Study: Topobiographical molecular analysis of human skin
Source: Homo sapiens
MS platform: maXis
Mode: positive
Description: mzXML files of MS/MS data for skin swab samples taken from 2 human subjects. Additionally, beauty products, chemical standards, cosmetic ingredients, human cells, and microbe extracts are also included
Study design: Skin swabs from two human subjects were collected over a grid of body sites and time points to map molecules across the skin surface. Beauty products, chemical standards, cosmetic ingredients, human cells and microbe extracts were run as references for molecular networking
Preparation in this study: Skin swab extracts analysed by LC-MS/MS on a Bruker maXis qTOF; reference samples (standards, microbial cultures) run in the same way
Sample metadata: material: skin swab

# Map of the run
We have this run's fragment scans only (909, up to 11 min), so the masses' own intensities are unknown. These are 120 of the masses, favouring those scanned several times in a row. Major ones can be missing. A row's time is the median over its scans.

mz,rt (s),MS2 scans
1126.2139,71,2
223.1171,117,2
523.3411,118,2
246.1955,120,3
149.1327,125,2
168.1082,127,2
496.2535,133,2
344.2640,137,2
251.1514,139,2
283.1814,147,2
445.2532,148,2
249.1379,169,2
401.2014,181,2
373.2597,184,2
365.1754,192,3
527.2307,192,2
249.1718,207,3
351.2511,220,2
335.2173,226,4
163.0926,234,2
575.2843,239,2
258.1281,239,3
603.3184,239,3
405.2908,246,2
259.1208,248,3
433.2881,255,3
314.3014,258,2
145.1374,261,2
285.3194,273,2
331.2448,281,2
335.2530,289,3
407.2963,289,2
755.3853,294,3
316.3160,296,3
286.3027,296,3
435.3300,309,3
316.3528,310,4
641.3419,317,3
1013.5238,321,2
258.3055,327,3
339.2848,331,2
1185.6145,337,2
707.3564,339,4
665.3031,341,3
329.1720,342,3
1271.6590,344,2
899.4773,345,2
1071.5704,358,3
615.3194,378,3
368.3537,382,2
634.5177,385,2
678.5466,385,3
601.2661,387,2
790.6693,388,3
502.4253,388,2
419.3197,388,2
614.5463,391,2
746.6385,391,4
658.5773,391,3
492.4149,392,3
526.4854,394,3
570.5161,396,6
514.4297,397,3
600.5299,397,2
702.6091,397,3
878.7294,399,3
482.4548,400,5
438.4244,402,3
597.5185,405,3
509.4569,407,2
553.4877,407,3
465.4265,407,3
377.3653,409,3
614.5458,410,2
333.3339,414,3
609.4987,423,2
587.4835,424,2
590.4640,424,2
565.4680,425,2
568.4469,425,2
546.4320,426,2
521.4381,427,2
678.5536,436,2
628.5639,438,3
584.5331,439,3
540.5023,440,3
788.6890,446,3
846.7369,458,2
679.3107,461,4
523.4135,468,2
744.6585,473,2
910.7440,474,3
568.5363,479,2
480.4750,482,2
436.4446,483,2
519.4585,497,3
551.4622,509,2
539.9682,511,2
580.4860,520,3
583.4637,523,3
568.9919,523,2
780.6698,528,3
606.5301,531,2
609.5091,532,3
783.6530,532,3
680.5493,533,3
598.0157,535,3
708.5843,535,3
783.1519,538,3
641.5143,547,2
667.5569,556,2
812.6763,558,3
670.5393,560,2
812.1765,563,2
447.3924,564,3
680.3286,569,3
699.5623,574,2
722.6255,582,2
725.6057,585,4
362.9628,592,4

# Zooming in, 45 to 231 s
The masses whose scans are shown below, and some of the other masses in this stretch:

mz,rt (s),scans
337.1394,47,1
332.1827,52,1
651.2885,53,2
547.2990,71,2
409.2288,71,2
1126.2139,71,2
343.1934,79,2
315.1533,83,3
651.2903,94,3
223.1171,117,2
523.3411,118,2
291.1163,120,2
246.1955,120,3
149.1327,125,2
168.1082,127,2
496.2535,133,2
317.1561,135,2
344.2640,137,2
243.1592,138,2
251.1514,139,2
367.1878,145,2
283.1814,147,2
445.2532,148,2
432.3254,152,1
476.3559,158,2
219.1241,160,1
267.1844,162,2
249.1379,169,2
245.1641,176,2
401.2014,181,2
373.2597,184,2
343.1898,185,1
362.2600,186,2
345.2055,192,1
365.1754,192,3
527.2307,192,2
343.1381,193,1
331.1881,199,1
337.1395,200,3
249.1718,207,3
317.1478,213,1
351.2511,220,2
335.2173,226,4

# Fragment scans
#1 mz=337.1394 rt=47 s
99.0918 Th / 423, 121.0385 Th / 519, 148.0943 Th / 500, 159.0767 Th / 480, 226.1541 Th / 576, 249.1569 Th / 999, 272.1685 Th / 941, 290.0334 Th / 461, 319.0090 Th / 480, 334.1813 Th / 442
Tentative composition C19H22NaO4+. Another ion of the same compound would help confirm this.

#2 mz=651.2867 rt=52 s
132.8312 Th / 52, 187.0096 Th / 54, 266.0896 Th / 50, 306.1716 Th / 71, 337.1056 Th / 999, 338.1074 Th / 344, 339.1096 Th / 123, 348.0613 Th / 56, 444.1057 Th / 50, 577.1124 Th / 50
Tentative composition C38H44NaO8+. Another ion of the same compound would help confirm this. Confidence 0.52.

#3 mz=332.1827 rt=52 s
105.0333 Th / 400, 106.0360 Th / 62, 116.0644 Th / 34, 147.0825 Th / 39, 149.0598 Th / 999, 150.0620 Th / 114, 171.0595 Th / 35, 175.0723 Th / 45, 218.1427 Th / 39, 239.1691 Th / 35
Tentative composition C19H26NO4+. A better scan would help confirm this. Confidence 0.70.
Annotated peaks: 149.0598: C9H9O2+ | 105.0333: C7H5O+

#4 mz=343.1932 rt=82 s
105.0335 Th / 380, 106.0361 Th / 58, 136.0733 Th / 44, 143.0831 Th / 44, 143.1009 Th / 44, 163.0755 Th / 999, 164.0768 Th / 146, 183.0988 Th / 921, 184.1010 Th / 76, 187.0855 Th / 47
Tentative composition C21H27O4+. Confidence 0.88.
Annotated peaks: 183.0988: C10H15O3+ | 163.0755: C10H11O2+ | 143.0831: C11H11+ | 105.0335: C7H5O+

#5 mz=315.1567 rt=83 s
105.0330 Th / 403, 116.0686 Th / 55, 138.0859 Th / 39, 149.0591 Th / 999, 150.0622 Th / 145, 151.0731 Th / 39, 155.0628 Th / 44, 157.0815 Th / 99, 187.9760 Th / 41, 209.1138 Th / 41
Tentative composition C17H24NaO4+. Confidence 0.54.
Annotated peaks: 157.0815: C6H14NaO3+ | 149.0591: C9H9O2+ | 105.0330: C7H5O+
Possible structures for C17H24O4 [M+Na]+ (probability): 0.19 2-octanoyloxyethyl benzoate, CCCCCCCC(=O)OCCOC(=O)c1ccccc1 | 0.05 2-(2-ethylhexanoyloxy)ethyl benzoate, CCCCC(CC)C(=O)OCCOC(=O)c1ccccc1 | 0.76 other

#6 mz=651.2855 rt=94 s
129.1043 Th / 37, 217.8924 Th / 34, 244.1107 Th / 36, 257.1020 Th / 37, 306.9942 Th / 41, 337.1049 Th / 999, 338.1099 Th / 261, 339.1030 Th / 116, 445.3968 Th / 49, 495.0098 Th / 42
Tentative composition C38H44NaO8+. Another ion of the same compound would help confirm this. Confidence 0.50.

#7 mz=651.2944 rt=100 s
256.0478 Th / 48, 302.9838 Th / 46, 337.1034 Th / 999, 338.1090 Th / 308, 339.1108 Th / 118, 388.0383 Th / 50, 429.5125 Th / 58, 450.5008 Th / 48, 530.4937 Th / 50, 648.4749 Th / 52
Tentative composition C38H44NaO8+. Another ion of the same compound would help confirm this. Confidence 0.63.

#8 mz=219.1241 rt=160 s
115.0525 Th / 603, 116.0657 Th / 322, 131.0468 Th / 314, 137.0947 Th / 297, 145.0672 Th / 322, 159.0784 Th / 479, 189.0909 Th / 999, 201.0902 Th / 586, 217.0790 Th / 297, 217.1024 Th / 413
Tentative composition C10H19O5+. A better scan would help confirm this.

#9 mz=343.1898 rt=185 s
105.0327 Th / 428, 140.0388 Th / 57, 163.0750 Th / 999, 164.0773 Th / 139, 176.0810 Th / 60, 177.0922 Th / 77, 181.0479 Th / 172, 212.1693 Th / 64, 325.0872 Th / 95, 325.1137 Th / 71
Tentative composition C21H27O4+. Confidence 0.66.
Annotated peaks: 181.0479: C9H9O4+ | 163.0750: C10H11O2+ | 105.0327: C7H5O+

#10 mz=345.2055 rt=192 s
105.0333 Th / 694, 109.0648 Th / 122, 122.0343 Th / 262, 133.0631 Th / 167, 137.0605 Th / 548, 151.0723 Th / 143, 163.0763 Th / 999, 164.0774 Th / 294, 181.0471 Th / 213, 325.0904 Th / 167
Tentative composition C21H29O4+. Confidence 0.79.
Annotated peaks: 181.0471: C9H9O4+ | 163.0763: C10H11O2+ | 137.0605: C8H9O2+ | 133.0631: C9H9O+ | 109.0648: C7H9O+ | 105.0333: C7H5O+

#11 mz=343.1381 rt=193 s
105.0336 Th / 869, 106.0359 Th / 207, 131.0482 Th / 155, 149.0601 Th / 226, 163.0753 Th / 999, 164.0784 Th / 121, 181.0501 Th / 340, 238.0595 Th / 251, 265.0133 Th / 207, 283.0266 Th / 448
Tentative composition C16H23O8+. Confidence 0.54.
Annotated peaks: 181.0501: C9H9O4+ | 163.0753: C10H11O2+ | 149.0601: C9H9O2+ | 131.0482: C9H7O+ | 105.0336: C7H5O+

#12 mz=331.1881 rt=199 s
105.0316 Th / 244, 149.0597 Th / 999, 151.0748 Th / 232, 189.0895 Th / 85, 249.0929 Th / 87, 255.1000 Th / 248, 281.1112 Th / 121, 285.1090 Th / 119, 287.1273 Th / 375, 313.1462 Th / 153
Tentative composition C20H27O4+. A better scan would help confirm this. Confidence 0.64.
Annotated peaks: 287.1273: C17H19O4+ (loss of C3H8) | 189.0895: C12H13O2+ | 151.0748: C9H11O2+ | 149.0597: C9H9O2+ | 105.0316: C7H5O+

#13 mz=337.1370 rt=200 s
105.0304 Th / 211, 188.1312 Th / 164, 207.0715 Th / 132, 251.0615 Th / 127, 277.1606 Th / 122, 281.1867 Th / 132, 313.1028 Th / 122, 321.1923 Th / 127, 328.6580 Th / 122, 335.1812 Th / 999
Tentative composition C19H22NaO4+. Another ion of the same compound would help confirm this.

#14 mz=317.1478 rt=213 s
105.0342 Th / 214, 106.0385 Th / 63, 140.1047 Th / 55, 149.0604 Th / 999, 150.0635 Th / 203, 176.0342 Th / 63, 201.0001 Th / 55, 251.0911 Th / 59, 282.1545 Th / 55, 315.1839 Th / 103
Tentative composition C17H21N2O4+. A better scan would help confirm this. Confidence 0.71.
Annotated peaks: 176.0342: C9H6NO3+ | 149.0604: C9H9O2+ | 140.1047: C8H14NO+ | 105.0342: C7H5O+

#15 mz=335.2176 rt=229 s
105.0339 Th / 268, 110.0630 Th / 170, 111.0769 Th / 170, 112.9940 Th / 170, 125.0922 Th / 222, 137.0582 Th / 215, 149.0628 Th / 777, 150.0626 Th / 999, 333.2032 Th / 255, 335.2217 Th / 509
Tentative composition C20H31O4+. A better scan would help confirm this.

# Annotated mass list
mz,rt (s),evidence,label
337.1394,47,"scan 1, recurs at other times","tentatively C19H22NaO4+ (perhaps background, or a peak's tail)"
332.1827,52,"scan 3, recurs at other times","tentatively C19H26NO4+ (perhaps background, or a peak's tail)"
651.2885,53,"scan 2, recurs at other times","tentatively C38H44NaO8+ (perhaps background, or a peak's tail)"
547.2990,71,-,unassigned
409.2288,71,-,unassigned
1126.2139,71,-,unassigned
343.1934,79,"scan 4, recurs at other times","tentatively C21H27O4+ (perhaps background, or a peak's tail)"
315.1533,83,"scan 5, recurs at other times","tentatively C17H24NaO4+ (perhaps background, or a peak's tail)"
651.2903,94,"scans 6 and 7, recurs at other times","tentatively C38H44NaO8+ (perhaps background, or a peak's tail)"
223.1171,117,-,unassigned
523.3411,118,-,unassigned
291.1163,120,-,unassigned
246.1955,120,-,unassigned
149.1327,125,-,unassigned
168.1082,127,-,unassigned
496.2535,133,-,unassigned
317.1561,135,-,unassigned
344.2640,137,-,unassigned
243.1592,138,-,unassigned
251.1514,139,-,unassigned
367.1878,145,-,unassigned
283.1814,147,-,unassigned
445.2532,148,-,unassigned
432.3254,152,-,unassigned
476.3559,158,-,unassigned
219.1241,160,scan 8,tentatively C10H19O5+
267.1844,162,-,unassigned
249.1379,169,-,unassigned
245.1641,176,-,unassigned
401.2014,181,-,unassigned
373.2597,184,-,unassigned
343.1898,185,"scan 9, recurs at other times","tentatively C21H27O4+ (perhaps background, or a peak's tail)"
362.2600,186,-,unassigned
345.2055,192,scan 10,tentatively C21H29O4+
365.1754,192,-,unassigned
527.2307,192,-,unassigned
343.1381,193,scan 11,tentatively C16H23O8+
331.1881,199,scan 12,tentatively C20H27O4+
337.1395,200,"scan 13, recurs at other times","tentatively C19H22NaO4+ (perhaps background, or a peak's tail)"
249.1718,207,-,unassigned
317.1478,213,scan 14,tentatively C17H21N2O4+
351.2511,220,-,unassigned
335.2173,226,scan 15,tentatively C20H31O4+